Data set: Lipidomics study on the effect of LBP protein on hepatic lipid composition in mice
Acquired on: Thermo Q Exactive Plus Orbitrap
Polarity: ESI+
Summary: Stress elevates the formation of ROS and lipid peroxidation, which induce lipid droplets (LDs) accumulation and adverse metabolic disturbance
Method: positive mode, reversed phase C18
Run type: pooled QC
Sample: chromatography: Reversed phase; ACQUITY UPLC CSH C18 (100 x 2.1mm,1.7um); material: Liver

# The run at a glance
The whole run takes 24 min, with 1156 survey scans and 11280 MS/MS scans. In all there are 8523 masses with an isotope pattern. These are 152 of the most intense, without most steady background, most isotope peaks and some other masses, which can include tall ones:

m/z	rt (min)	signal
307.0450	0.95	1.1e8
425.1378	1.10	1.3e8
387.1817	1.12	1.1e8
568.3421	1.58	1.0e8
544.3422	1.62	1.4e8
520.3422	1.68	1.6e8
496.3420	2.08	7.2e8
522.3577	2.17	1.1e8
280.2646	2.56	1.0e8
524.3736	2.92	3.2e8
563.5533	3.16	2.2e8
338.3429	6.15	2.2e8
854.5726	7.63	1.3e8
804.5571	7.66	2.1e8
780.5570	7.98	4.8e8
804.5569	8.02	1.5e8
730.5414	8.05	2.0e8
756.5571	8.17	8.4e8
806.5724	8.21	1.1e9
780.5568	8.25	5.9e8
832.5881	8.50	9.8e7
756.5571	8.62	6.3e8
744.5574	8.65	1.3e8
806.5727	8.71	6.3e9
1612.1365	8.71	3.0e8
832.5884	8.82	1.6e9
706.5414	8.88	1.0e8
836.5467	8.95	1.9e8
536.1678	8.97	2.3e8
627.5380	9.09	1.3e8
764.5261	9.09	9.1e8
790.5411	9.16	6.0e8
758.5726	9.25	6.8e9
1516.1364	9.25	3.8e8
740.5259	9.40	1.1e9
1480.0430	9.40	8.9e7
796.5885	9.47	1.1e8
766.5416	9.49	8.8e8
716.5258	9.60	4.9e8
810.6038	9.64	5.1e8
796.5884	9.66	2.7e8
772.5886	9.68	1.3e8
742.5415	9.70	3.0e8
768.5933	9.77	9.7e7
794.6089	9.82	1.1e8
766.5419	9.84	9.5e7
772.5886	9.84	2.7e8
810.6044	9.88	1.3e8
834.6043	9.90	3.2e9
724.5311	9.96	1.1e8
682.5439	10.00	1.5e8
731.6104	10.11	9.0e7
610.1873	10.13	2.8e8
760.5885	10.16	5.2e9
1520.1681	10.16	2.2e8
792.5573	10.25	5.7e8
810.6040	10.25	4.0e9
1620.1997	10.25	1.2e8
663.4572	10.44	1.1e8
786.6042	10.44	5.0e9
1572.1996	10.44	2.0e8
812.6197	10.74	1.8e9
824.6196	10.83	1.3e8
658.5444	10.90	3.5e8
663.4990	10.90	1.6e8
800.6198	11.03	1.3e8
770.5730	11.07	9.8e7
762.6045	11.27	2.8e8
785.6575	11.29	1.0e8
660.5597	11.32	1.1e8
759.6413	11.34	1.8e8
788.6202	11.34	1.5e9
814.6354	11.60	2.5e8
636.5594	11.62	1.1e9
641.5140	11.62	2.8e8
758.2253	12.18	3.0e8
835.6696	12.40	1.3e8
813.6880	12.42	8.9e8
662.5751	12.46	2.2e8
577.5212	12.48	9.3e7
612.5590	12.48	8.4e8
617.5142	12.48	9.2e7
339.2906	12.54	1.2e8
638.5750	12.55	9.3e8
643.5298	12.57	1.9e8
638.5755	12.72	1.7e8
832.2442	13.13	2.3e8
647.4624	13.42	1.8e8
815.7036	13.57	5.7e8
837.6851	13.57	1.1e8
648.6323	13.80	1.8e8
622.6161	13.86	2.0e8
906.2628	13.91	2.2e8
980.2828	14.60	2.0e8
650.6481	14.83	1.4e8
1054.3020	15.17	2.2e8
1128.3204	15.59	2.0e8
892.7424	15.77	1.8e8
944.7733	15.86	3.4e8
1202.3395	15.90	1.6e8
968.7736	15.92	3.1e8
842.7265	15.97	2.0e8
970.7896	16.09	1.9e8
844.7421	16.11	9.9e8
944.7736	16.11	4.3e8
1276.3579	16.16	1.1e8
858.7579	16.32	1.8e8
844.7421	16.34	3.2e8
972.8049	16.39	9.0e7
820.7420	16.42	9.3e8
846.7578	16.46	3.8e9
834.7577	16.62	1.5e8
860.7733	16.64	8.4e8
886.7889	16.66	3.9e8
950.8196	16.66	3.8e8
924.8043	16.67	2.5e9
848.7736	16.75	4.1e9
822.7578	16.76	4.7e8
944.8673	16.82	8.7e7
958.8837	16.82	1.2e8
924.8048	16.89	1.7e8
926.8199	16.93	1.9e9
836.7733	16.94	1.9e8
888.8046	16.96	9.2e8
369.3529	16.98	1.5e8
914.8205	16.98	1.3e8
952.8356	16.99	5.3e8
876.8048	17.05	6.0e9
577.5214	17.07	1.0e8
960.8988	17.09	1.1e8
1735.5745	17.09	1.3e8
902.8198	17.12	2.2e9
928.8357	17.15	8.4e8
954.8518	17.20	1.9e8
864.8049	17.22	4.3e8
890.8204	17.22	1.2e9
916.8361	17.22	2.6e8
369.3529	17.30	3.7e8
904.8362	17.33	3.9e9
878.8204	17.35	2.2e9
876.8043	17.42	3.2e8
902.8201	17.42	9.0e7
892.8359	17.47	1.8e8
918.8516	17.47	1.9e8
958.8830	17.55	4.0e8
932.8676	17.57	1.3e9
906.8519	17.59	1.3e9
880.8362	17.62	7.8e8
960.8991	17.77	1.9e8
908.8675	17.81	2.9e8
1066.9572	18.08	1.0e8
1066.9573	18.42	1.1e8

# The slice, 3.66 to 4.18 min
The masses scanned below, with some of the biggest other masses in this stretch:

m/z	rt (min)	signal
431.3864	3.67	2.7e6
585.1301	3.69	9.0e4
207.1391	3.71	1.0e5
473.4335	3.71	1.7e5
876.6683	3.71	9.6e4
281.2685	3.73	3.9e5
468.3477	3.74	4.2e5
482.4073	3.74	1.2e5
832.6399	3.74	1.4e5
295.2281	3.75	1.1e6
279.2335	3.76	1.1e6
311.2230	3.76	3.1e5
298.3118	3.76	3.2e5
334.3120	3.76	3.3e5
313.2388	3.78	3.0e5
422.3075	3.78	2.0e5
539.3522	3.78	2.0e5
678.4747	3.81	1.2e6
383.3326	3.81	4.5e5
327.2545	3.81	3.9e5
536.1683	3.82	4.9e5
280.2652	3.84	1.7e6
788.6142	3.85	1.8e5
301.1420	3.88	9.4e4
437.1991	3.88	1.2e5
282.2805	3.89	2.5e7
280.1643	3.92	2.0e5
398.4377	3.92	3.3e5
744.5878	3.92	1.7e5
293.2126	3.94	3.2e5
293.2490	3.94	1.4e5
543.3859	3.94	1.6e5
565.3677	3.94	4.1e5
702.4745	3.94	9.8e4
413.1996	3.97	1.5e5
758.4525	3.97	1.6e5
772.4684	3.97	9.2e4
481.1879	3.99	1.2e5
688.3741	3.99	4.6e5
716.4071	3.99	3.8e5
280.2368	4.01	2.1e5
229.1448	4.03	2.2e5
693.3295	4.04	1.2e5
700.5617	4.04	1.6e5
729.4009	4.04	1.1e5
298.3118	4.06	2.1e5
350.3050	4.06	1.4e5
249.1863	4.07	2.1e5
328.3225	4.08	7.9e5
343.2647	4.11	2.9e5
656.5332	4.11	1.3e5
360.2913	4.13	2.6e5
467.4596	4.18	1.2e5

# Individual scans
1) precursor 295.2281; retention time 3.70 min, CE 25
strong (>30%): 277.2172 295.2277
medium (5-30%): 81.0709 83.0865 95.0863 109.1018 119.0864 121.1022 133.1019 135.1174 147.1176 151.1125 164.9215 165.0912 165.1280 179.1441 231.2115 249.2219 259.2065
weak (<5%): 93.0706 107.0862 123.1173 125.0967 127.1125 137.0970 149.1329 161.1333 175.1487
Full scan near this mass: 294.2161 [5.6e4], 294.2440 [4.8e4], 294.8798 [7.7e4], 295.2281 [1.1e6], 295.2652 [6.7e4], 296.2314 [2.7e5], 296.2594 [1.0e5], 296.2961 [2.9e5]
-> C18H31O3+; most likely C18H30O3 as [M+H]+. No structure assigned.

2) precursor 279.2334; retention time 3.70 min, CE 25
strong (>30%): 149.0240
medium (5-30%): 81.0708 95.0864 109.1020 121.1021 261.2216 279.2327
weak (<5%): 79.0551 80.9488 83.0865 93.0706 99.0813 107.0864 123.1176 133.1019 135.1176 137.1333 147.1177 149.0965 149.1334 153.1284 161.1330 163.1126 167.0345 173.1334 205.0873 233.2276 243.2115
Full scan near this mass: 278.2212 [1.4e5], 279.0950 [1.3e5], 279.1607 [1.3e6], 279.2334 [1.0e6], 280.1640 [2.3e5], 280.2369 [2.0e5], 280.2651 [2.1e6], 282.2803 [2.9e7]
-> The ion is C18H31O2+. Much of the strong signal is not assigned to this ion. The spectrum may be mixed.

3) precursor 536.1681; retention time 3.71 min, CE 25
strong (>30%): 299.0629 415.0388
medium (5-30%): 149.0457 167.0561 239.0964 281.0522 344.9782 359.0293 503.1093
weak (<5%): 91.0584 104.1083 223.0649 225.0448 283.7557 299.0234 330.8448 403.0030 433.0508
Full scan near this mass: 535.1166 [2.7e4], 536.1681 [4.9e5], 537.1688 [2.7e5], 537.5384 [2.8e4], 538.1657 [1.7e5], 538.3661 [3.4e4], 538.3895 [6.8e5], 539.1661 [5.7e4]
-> Reads as siloxane background ion.

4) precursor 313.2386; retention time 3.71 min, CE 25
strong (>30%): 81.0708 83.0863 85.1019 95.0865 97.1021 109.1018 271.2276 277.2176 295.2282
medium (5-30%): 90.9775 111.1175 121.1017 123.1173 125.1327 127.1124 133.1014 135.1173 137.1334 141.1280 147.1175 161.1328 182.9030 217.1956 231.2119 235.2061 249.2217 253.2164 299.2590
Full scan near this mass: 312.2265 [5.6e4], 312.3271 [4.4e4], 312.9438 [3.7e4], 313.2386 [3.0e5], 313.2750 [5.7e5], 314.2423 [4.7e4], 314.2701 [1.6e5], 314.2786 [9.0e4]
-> The ion is C18H33O4+. The spectrum may be mixed.
Peaks: m/z 81.0708 C6H9+ | m/z 83.0863 C6H11+ | m/z 85.1019 C6H13+ | m/z 95.0865 C7H11+ | m/z 97.1021 C7H13+ | m/z 109.1018 C8H13+ | m/z 111.1175 C8H15+ | m/z 123.1173 C9H15+ | m/z 125.1327 C9H17+ | m/z 127.1124 C8H15O+ | m/z 133.1014 C10H13+ | m/z 135.1173 C10H15+ | m/z 137.1334 C10H17+ | m/z 141.1280 C9H17O+ | m/z 147.1175 C11H15+ | m/z 231.2119 C17H27+ | m/z 277.2176 C18H29O2+ loss of 2 H2O | m/z 295.2282 C18H31O3+ loss of H2O

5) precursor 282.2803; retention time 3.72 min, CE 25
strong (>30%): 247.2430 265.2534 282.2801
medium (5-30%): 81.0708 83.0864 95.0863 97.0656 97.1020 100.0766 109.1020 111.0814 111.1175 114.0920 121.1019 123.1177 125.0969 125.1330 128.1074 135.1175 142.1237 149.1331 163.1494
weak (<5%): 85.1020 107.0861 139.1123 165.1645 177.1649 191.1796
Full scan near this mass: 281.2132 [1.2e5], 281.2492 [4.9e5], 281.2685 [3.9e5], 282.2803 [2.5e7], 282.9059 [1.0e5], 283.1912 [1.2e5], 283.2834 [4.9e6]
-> The ion is C18H36NO+. Class: Fatty Acyls.
Peaks: m/z 81.0708 C6H9+ | m/z 83.0864 C6H11+ | m/z 85.1020 C6H13+ | m/z 95.0863 C7H11+ | m/z 97.0656 C6H9O+ | m/z 97.1020 C7H13+ | m/z 100.0766 C5H10NO+ | m/z 107.0861 C8H11+ | m/z 109.1020 C8H13+ | m/z 111.0814 C7H11O+ | m/z 111.1175 C8H15+ | m/z 114.0920 C6H12NO+ | m/z 123.1177 C9H15+ | m/z 125.0969 C8H13O+ | m/z 125.1330 C9H17+ | m/z 128.1074 C7H14NO+ | m/z 135.1175 C10H15+ | m/z 139.1123 C9H15O+ | m/z 142.1237 C8H16NO+ | m/z 149.1331 C11H17+ | m/z 165.1645 C12H21+ | m/z 282.2801 precursor

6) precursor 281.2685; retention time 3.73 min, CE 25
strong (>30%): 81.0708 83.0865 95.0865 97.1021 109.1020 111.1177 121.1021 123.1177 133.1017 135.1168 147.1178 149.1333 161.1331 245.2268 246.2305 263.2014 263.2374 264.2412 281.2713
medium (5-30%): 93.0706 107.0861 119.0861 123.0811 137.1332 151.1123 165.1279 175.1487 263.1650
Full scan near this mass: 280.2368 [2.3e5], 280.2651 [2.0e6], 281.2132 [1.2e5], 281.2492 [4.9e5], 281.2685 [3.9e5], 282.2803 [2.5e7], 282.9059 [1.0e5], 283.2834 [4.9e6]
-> The ion is C18H34NO+. The selected precursor is its M+1 isotope peak. The spectrum may be mixed.

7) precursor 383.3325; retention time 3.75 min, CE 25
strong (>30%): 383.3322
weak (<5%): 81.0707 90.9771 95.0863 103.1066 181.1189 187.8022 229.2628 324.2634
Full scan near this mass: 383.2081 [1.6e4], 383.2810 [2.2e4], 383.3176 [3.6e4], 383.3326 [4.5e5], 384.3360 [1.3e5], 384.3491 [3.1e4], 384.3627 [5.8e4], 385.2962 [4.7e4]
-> Best ion formula, uncertain: C27H43O+.

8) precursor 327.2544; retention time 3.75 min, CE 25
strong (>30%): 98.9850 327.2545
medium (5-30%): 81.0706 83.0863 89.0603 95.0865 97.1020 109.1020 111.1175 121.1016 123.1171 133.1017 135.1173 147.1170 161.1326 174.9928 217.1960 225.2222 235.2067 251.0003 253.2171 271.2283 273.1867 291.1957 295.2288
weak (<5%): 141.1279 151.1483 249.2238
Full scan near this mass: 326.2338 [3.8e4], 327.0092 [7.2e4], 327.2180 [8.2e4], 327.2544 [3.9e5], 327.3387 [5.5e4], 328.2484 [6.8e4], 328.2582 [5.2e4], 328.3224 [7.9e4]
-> The ion is C19H35O4+. This scan alone may not settle the call.

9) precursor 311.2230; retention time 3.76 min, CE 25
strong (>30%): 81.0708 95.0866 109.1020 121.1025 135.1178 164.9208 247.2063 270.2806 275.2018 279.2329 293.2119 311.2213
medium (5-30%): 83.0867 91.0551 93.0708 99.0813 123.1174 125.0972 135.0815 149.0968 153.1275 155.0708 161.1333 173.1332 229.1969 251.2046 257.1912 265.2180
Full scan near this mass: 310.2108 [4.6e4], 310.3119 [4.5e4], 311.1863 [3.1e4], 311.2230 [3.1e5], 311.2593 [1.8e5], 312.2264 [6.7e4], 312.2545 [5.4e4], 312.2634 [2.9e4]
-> The ion is C18H31O4+.
Peaks: m/z 81.0708 C6H9+ | m/z 83.0867 C6H11+ | m/z 91.0551 C7H7+ | m/z 93.0708 C7H9+ | m/z 95.0866 C7H11+ | m/z 99.0813 C6H11O+ | m/z 109.1020 C8H13+ | m/z 123.1174 C9H15+ | m/z 125.0972 C8H13O+ | m/z 135.0815 C9H11O+ | m/z 135.1178 C10H15+ | m/z 149.0968 C10H13O+ | m/z 155.0708 C8H11O3+ | m/z 161.1333 C12H17+ | m/z 229.1969 C17H25+ | m/z 257.1912 C18H25O+ loss of 3 H2O | m/z 265.2180 C17H29O2+ loss of CH2O2 | m/z 275.2018 C18H27O2+ loss of 2 H2O | m/z 311.2213 precursor

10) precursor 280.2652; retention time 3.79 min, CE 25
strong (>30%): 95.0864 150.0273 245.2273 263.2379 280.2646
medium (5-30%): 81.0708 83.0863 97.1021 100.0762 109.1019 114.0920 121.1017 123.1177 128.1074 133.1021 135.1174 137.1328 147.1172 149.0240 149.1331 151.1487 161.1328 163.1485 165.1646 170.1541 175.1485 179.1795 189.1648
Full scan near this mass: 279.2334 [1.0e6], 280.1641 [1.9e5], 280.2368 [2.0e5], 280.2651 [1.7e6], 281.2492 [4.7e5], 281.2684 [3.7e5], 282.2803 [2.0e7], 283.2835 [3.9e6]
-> The ion is C18H34NO+.

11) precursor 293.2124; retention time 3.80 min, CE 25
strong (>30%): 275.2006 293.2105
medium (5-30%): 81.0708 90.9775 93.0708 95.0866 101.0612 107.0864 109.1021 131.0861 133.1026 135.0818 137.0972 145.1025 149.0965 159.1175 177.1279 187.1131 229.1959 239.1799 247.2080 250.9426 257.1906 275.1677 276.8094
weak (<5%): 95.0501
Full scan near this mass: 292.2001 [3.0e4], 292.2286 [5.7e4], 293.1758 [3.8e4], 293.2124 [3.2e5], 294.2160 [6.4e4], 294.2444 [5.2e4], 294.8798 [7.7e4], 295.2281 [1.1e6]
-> Mass differences fit CH2O2 to 247.2080, CH2O2 + H2O to 229.1959. Fragments with one fitting formula: 159.1175 C12H15+, 145.1025 C11H13+, 137.0972 C9H13O+, 135.0818 C9H11O+, 133.1026 C10H13+, 131.0861 C10H11+, 109.1021 C8H13+, 107.0864 C8H11+, 95.0866 C7H11+, 95.0501 C6H7O+, 93.0708 C7H9+, 81.0708 C6H9+.

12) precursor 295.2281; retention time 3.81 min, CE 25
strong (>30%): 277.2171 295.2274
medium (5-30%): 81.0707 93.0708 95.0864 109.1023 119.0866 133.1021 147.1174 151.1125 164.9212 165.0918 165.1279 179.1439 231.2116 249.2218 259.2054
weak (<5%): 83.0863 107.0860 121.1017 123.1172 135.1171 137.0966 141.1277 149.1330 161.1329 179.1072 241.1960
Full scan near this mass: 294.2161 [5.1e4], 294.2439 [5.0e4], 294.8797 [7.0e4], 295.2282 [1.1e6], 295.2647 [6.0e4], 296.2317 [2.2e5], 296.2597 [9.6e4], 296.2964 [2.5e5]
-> Mass differences fit CH2O2 + H2O to 231.2116. Fragments with one fitting formula: 147.1174 C11H15+, 133.1021 C10H13+, 119.0866 C9H11+, 109.1023 C8H13+, 95.0864 C7H11+, 93.0708 C7H9+, 81.0707 C6H9+.

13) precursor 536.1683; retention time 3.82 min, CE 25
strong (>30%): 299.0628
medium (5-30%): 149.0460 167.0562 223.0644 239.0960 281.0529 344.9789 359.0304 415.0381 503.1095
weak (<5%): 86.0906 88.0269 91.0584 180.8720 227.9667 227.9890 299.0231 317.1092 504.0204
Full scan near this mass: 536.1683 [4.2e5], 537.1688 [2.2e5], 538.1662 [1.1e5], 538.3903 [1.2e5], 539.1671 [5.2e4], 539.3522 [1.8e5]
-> Reads as siloxane background ion.

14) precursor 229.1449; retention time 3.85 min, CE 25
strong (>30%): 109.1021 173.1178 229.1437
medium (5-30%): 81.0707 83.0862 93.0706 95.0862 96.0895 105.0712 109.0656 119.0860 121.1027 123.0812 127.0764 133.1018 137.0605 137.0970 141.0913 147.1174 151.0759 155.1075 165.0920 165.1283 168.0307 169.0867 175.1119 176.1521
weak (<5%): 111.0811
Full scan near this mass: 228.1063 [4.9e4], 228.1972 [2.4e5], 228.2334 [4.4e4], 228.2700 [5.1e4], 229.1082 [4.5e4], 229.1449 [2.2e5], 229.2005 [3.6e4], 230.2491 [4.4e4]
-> Mass differences fit C6H10O4 to 83.0862. Fragments with one fitting formula: 137.0970 C9H13O+, 127.0764 C7H11O2+, 123.0812 C8H11O+, 109.1021 C8H13+, 109.0656 C7H9O+, 95.0862 C7H11+, 93.0706 C7H9+, 83.0862 C6H11+, 81.0707 C6H9+.

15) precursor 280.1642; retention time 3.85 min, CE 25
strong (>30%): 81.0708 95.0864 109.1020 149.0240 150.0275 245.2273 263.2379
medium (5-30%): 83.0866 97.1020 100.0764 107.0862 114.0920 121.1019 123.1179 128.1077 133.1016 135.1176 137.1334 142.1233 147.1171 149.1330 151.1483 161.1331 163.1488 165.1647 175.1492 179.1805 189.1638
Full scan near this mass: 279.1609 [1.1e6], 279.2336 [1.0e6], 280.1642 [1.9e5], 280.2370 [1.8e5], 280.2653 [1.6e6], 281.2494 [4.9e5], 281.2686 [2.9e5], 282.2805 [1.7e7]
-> C16H23O4+; most likely C16H22O4 as [M+H]+. No structure assigned. The selected precursor is its M+1 isotope peak. The spectrum may be mixed.

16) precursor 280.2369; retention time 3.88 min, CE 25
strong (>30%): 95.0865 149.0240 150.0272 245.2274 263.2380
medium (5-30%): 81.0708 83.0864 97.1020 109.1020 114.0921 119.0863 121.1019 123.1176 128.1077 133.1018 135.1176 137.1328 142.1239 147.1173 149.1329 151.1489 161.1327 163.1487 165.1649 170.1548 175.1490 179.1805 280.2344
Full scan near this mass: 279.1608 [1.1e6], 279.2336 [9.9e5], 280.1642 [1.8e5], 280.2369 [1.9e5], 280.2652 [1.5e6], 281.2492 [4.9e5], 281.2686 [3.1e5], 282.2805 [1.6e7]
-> Fragments with one fitting formula: 142.1239 C8H16NO+, 114.0921 C6H12NO+, 97.1020 C7H13+, 83.0864 C6H11+. The spectrum may be mixed.

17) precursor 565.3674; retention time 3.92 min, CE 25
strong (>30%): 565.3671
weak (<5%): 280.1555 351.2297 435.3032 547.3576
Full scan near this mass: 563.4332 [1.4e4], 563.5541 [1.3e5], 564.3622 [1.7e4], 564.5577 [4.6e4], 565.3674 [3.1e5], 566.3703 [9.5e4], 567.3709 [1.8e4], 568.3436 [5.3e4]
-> C29H54N2NaO5S+; most likely C29H54N2O5S as [M+Na]+. No structure assigned. Class: Fatty Acyls. Another ion of the same compound would help confirm this.
Peaks: m/z 280.1555 C15H22NO4+ | m/z 547.3576 C29H52N2NaO4S+ loss of H2O | m/z 565.3671 precursor

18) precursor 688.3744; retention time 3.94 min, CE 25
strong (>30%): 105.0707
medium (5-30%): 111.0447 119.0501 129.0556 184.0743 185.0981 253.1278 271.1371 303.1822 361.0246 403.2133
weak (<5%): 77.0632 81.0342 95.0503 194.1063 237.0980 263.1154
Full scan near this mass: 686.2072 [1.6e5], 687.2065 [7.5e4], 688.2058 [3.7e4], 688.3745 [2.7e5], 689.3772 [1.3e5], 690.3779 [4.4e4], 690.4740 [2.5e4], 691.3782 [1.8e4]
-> Fragments with one fitting formula: 129.0556 C6H9O3+, 111.0447 C6H7O2+, 105.0707 C8H9+.

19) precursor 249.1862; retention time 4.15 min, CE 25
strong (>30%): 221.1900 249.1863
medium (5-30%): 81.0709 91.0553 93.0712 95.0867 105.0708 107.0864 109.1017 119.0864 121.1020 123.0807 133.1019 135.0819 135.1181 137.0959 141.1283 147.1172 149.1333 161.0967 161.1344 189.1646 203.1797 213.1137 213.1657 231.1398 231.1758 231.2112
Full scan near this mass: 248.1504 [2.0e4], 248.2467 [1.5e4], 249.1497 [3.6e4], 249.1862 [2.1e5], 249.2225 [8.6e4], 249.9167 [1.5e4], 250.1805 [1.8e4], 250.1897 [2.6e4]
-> The ion is C16H25O2+.
Peaks: m/z 81.0709 C6H9+ | m/z 91.0553 C7H7+ | m/z 93.0712 C7H9+ | m/z 95.0867 C7H11+ | m/z 105.0708 C8H9+ | m/z 107.0864 C8H11+ | m/z 109.1017 C8H13+ | m/z 119.0864 C9H11+ | m/z 123.0807 C8H11O+ | m/z 133.1019 C10H13+ | m/z 135.0819 C9H11O+ | m/z 135.1181 C10H15+ | m/z 141.1283 C9H17O+ | m/z 147.1172 C11H15+ | m/z 149.1333 C11H17+ | m/z 161.0967 C11H13O+ loss of C5H12O | m/z 161.1344 C12H17+ loss of C4H8O2 | m/z 189.1646 C14H21+ loss of C2H4O2 | m/z 213.1657 C16H21+ loss of 2 H2O | m/z 231.1758 C16H23O+ loss of H2O | m/z 249.1863 precursor

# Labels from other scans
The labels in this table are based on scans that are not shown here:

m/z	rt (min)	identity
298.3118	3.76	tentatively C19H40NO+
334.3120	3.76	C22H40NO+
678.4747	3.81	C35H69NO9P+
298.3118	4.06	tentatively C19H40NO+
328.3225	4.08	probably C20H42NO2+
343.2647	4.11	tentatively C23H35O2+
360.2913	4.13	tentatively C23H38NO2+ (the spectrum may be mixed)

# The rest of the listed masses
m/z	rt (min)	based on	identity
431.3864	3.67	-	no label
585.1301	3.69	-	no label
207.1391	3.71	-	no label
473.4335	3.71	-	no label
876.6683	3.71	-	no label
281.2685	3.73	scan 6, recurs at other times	perhaps an isotope peak of C18H34NO+ (perhaps background, or a peak's tail)
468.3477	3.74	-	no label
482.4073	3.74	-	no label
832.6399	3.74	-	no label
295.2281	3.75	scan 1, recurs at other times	probably C18H30O3 [M+H]+ (perhaps background, or a peak's tail)
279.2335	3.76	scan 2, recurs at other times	probably C18H31O2+ (the spectrum may be mixed) (perhaps background, or a peak's tail)
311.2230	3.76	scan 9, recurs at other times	C18H31O4+ (perhaps background, or a peak's tail)
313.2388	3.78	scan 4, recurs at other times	C18H33O4+ (the spectrum may be mixed) (perhaps background, or a peak's tail)
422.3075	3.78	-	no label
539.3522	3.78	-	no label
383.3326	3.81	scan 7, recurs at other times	tentatively C27H43O+ (perhaps background, or a peak's tail)
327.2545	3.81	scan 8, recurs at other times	probably C19H35O4+ (perhaps background, or a peak's tail)
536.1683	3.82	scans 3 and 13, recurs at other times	probably a siloxane background ion (perhaps background, or a peak's tail)
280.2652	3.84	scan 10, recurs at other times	probably C18H34NO+ (perhaps background, or a peak's tail)
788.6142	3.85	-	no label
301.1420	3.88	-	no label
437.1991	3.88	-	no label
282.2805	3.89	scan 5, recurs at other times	C18H36NO+ (perhaps background, or a peak's tail)
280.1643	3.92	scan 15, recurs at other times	perhaps an isotope peak of C16H23O4+ (perhaps background, or a peak's tail)
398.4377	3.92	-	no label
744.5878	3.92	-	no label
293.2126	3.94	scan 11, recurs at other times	no label (perhaps background, or a peak's tail)
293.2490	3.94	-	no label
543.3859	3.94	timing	probably [M+H]+ of the molecule that gives 565.3677 (C29H54N2O5S)
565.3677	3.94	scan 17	probably C29H54N2O5S [M+Na]+
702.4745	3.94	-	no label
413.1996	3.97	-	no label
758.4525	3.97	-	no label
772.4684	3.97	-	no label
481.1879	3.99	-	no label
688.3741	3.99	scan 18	no label
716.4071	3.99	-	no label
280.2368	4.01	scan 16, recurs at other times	no label (perhaps background, or a peak's tail)
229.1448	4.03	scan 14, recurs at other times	no label (perhaps background, or a peak's tail)
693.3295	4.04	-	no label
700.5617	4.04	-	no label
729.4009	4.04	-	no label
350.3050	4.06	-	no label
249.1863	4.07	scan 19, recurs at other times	C16H25O2+ (perhaps background, or a peak's tail)
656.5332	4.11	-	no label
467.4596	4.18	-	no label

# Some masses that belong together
- At 3.94 min, 2 masses probably come from one molecule, C29H54N2O5S: 565.3677 [M+Na]+ and 543.3859 [M+H]+.